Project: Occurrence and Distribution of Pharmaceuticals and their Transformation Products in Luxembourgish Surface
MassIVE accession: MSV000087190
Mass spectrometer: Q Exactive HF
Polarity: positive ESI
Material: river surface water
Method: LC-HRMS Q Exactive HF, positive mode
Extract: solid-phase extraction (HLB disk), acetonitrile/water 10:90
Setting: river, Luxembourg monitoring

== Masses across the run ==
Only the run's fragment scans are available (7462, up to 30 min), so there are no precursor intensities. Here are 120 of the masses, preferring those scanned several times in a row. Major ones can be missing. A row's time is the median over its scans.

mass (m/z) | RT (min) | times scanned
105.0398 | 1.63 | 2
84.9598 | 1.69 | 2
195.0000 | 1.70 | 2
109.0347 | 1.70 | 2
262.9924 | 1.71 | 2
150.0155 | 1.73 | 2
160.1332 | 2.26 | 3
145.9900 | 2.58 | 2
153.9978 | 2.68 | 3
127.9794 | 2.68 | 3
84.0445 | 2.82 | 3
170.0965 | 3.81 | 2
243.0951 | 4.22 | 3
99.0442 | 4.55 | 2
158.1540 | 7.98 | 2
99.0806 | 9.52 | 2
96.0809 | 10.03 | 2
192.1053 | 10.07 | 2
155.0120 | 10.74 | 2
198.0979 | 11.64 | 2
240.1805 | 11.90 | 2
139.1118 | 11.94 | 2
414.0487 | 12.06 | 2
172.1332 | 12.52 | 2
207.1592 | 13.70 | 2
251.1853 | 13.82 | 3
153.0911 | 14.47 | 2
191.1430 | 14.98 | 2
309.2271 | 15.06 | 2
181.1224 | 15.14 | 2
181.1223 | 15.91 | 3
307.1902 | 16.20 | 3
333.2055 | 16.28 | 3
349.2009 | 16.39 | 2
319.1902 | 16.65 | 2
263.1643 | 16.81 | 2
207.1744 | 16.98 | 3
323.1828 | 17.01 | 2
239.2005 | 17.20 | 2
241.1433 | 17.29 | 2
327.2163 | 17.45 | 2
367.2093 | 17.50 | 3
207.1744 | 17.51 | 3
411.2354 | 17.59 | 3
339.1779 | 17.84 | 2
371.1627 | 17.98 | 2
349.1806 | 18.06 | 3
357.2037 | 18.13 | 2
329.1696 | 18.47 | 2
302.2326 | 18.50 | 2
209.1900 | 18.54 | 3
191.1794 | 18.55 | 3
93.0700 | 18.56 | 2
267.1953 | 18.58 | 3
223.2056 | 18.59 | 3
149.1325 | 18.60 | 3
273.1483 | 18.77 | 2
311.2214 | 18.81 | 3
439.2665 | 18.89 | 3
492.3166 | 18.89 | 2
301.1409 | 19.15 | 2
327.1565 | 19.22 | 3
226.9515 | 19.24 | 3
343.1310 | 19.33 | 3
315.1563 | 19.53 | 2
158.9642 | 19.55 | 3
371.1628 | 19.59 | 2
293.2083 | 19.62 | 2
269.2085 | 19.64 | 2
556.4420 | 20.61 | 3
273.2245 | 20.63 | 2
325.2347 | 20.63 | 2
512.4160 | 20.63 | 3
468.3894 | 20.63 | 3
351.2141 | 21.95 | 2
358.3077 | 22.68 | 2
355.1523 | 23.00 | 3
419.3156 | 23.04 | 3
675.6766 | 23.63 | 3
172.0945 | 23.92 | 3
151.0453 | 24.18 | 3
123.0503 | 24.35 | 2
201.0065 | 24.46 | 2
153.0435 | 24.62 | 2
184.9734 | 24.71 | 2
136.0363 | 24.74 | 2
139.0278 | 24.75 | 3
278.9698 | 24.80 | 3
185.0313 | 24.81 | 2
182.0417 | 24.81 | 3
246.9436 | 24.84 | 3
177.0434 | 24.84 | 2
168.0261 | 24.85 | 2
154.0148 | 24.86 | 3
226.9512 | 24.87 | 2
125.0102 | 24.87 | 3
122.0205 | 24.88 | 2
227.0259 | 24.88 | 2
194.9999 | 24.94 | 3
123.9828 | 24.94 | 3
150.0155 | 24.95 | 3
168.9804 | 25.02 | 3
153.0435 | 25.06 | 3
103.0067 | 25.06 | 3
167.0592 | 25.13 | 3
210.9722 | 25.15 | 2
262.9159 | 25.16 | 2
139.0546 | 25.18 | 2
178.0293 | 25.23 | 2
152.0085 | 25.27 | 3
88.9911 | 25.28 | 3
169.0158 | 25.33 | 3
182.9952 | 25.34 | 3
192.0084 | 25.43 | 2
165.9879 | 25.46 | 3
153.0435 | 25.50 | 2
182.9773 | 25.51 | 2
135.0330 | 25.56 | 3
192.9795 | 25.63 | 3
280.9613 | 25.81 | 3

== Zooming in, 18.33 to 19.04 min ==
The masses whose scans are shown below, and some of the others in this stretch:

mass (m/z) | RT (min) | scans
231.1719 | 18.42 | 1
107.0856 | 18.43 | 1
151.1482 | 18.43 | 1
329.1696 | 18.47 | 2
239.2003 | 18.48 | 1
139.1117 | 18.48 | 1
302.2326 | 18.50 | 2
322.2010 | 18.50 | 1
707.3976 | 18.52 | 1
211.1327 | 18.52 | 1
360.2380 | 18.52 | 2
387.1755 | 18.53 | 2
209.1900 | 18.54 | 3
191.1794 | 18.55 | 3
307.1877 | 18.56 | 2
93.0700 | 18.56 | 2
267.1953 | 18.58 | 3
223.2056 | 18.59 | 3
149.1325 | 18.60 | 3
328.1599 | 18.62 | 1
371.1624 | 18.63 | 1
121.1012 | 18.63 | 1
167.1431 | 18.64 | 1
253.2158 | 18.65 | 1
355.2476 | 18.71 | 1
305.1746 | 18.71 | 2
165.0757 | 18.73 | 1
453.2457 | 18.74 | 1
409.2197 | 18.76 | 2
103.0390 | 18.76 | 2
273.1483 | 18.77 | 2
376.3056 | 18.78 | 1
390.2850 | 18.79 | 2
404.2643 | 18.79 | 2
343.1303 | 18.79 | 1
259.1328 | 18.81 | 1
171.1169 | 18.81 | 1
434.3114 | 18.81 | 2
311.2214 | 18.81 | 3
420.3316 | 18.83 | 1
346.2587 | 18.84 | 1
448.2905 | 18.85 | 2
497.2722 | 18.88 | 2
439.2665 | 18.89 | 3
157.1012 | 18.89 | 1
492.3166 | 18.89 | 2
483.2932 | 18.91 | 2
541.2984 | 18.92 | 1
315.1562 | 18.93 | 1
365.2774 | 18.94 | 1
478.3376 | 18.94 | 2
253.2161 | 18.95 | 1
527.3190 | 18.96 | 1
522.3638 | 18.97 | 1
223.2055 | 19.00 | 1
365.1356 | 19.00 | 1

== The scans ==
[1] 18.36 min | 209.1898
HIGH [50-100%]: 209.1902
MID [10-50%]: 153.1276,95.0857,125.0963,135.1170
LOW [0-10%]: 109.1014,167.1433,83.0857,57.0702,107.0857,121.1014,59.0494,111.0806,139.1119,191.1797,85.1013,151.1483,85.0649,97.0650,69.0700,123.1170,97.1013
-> Ion formula C14H25O+; adduct and structure open.

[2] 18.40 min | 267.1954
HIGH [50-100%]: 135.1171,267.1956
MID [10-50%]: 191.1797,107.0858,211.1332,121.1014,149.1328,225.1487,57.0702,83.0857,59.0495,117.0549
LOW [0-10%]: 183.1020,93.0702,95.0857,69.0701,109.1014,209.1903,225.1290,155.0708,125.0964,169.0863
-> Level 3: related to the [M+H-H2O]+ ion of 2,4,7,9-Tetramethyl-5-decyne-4,7-diol, CC(C)CC(C)(O)C#CC(C)(O)CC(C)C, with +C2H2O2 (+58.0055 Da). Ion formula C16H27O3+. The formula is firmer than the structure.

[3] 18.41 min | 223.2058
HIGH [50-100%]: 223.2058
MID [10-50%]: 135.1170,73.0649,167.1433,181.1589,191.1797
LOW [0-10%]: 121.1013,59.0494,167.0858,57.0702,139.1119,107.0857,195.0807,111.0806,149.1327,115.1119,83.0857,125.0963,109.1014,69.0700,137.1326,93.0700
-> Ion formula C15H27O+; adduct and structure open.

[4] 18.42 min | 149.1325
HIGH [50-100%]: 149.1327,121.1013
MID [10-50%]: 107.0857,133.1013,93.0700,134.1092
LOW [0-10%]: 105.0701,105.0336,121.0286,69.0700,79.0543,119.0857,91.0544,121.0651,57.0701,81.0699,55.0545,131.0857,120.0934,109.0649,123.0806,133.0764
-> Ion formula C11H17+; adduct and structure open.

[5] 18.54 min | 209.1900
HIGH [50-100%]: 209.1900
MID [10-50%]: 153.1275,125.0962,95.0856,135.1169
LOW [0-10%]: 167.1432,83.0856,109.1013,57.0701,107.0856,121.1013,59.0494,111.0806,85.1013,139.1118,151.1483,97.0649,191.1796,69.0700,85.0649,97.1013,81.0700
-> Ion formula C14H25O+; adduct and structure open.

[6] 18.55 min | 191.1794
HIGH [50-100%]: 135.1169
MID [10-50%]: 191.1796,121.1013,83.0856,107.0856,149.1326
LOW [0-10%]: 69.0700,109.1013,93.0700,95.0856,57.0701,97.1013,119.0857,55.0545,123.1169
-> Ion formula C14H23+; adduct and structure open.

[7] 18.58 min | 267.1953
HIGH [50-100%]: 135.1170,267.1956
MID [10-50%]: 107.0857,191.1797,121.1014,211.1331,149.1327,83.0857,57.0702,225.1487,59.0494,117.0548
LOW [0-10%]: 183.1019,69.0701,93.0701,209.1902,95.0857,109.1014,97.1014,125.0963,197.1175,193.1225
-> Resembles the [M+H-H2O]+ spectrum of 2,4,7,9-Tetramethyl-5-decyne-4,7-diol (CC(C)CC(C)(O)C#CC(C)(O)CC(C)C, m/z 209.1900); the precursor differs by +C2H2O2. That gives C16H27O3+. Treat the relationship as a lead only.

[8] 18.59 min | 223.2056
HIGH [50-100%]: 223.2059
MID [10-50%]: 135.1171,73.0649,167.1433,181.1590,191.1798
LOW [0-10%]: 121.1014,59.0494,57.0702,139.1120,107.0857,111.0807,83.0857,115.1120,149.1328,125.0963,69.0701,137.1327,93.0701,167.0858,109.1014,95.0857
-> Likely formula C15H26O ([M+H]+, ion C15H27O+).

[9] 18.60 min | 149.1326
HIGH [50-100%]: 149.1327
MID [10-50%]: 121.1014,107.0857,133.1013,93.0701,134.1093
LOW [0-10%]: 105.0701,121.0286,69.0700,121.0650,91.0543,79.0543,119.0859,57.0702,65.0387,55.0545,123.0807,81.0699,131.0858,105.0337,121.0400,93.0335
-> Ion formula C11H17+; adduct and structure open.

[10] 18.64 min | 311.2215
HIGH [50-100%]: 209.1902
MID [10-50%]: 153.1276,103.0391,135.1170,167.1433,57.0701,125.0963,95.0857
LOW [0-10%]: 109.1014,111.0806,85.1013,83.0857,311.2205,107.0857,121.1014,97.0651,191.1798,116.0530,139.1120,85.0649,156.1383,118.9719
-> Ion formula C18H31O4+; adduct and structure open. Another ion of the same compound would help confirm this.

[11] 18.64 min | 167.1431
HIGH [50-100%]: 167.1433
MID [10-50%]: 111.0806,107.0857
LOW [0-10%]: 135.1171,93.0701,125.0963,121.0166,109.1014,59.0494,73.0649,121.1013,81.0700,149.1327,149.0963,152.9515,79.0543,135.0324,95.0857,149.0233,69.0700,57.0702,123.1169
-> Ion formula C11H19O+; adduct and structure open.

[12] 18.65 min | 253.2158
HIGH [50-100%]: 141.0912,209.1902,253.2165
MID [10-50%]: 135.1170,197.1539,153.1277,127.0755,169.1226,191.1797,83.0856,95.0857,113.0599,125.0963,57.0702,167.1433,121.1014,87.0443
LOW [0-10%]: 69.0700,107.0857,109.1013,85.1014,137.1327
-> Ion formula C16H29O2+; adduct and structure open.

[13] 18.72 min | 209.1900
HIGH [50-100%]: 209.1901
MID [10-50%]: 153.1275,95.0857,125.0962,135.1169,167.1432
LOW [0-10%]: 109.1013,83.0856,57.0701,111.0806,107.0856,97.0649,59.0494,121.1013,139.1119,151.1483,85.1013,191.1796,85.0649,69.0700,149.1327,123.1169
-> Ion formula C14H25O+; adduct and structure open.

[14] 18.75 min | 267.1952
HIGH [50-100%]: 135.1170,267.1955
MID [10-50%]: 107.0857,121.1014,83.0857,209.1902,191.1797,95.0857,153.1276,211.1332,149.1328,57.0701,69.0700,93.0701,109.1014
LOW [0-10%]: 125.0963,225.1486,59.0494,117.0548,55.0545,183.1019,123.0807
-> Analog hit: 2,4,7,9-Tetramethyl-5-decyne-4,7-diol | CC(C)CC(C)(O)C#CC(C)(O)CC(C)C | [M+H-H2O]+ | delta +58.0055 | +C2H2O2. That gives C16H27O3+. The link is tentative.

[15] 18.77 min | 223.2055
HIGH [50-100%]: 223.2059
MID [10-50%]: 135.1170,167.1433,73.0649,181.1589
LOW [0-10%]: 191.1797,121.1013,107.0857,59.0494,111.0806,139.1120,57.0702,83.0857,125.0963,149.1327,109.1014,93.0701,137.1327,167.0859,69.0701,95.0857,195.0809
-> Likely formula C15H26O ([M+H]+, ion C15H27O+).

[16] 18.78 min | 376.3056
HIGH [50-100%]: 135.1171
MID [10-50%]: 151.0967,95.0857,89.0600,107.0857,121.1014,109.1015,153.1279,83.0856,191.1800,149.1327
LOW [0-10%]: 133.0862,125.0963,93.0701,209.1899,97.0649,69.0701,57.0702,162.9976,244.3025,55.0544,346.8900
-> Likely formula C20H38O5 ([M+NH4]+, ion C20H42NO5+).

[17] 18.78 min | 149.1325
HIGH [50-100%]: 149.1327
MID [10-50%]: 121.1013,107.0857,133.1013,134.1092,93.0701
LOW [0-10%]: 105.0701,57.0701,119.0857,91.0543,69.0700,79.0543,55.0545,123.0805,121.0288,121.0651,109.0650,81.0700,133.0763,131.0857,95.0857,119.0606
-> Ion formula C11H17+; adduct and structure open.

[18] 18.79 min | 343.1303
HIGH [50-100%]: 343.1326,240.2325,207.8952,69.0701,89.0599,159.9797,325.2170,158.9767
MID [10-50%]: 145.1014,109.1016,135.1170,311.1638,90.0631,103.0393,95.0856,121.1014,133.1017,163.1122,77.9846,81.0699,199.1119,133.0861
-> Ion formula C18H24KO4+; adduct and structure open. Another ion of the same compound would help confirm this.

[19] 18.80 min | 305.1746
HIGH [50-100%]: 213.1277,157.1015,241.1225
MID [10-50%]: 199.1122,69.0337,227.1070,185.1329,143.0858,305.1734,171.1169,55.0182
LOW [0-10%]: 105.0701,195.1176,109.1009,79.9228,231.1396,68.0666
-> Ion formula C18H25O4+; adduct and structure open.

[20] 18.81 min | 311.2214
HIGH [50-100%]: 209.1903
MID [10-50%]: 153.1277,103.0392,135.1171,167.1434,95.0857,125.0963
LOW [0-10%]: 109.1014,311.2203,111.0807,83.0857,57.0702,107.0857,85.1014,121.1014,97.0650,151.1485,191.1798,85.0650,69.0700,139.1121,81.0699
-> Ion formula C18H31O4+; adduct and structure open. Another ion of the same compound would help confirm this.

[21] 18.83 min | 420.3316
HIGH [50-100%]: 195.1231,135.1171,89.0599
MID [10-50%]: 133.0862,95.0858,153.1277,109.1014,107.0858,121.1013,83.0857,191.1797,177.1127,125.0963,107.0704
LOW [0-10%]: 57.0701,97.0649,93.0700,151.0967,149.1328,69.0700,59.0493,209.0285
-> Likely formula C22H42O6 ([M+NH4]+, ion C22H46NO6+).

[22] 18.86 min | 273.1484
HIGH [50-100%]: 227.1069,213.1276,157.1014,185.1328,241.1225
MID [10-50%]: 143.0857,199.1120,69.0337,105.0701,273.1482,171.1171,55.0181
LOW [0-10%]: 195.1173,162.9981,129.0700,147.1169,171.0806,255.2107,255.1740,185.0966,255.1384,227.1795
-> Ion formula C17H21O3+; adduct and structure open.

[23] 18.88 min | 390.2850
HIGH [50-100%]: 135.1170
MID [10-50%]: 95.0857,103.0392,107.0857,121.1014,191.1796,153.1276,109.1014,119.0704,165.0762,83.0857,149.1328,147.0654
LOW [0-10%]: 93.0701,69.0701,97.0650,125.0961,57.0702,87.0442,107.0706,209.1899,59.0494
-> Likely formula C20H36O6 ([M+NH4]+, ion C20H40NO6+).

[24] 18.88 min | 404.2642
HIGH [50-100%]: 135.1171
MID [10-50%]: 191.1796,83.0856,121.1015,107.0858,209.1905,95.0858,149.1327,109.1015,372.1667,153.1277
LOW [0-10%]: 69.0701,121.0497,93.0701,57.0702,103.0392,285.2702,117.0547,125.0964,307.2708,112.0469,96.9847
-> Likely formula C20H34O7 ([M+NH4]+, ion C20H38NO7+).

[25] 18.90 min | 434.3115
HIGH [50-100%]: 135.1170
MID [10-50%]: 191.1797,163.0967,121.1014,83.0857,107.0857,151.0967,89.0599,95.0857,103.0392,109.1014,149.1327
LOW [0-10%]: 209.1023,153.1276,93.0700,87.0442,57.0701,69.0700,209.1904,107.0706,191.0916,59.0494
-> Likely formula C22H40O7 ([M+NH4]+, ion C22H44NO7+).

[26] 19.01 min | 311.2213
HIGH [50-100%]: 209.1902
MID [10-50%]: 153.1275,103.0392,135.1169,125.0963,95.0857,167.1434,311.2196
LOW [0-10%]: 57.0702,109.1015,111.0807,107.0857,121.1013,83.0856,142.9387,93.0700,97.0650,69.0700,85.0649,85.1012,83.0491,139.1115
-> Ion formula probably C18H31O4+. Another ion of the same compound would help confirm this.

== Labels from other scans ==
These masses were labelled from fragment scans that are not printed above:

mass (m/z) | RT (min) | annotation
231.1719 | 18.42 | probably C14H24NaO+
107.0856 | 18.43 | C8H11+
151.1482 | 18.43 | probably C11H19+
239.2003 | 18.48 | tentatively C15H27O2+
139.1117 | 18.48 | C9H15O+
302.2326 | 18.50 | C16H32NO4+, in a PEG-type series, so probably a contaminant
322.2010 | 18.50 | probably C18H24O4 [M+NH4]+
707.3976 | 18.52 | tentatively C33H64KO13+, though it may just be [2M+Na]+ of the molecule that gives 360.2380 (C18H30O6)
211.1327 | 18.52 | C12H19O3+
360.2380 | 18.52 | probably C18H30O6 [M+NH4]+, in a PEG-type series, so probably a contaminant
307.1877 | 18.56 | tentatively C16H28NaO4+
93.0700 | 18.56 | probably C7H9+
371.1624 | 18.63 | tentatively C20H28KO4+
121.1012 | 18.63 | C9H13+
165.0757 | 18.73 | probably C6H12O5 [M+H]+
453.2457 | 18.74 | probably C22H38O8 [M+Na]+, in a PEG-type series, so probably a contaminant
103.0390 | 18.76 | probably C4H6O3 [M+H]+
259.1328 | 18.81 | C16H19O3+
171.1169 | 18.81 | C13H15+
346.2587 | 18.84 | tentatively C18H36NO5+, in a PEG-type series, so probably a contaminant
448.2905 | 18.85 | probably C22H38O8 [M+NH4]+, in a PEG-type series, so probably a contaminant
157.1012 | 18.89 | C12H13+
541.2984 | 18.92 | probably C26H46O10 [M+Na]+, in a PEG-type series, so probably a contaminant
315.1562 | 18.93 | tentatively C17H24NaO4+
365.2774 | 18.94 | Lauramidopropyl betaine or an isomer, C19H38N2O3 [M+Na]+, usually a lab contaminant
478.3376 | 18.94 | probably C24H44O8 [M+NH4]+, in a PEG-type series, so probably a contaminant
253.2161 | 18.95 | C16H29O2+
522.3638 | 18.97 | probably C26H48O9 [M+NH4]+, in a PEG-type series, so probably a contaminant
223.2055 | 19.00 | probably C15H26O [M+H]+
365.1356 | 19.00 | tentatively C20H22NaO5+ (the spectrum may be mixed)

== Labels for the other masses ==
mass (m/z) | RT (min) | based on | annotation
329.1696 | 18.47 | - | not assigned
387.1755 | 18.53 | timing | probably [M+2Na-H]+ of the molecule that gives 360.2380 (C18H30O6), in a PEG-type series, so probably a contaminant
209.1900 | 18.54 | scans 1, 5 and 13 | C14H25O+
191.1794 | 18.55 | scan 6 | C14H23+
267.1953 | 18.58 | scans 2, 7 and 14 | C16H27O3+
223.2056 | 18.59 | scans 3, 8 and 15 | probably C15H26O [M+H]+
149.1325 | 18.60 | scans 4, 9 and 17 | C11H17+
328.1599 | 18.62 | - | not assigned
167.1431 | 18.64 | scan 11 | C11H19O+
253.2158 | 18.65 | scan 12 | C16H29O2+
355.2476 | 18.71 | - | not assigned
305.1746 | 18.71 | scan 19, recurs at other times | C18H25O4+ (perhaps background, or a peak's tail)
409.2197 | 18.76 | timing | probably [M+Na]+ of the molecule that gives 404.2643 (C20H34O7), in a PEG-type series, so probably a contaminant
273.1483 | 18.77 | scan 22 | C17H21O3+
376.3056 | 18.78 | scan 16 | probably C20H38O5 [M+NH4]+
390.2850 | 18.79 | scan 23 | probably C20H36O6 [M+NH4]+, in a PEG-type series, so probably a contaminant
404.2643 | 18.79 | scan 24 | probably C20H34O7 [M+NH4]+, in a PEG-type series, so probably a contaminant
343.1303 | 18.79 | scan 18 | probably C18H24KO4+
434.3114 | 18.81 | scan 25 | probably C22H40O7 [M+NH4]+, in a PEG-type series, so probably a contaminant
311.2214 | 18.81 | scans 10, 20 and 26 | probably C18H31O4+
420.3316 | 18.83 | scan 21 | probably C22H42O6 [M+NH4]+
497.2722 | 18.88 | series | probably a PEG-type polymer or detergent, one of a series with steps of C2H4O
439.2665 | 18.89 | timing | probably [M+Na]+ of the molecule that gives 434.3114 (C22H40O7), in a PEG-type series, so probably a contaminant
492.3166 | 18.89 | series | probably a PEG-type polymer or detergent, one of a series with steps of C2H4O
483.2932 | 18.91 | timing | probably [M+Na]+ of the molecule that gives 478.3376 (C24H44O8), in a PEG-type series, so probably a contaminant
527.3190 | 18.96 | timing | probably [M+Na]+ of the molecule that gives 522.3638 (C26H48O9), in a PEG-type series, so probably a contaminant

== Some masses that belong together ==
- At 18.52 min, 2 masses probably come from one molecule, C18H30O6, in a PEG-type series, so probably a contaminant: 360.2380 [M+NH4]+ and 387.1755 [M+2Na-H]+.
- At 18.79 min, 2 masses probably come from one molecule, C20H34O7, in a PEG-type series, so probably a contaminant: 404.2643 [M+NH4]+ and 409.2197 [M+Na]+.
- At 18.81 min, 2 masses probably come from one molecule, C22H40O7, in a PEG-type series, so probably a contaminant: 434.3114 [M+NH4]+ and 439.2665 [M+Na]+.
- At 18.94 min, 2 masses probably come from one molecule, C24H44O8, in a PEG-type series, so probably a contaminant: 478.3376 [M+NH4]+ and 483.2932 [M+Na]+.
- At 18.97 min, 2 masses probably come from one molecule, C26H48O9, in a PEG-type series, so probably a contaminant: 522.3638 [M+NH4]+ and 527.3190 [M+Na]+.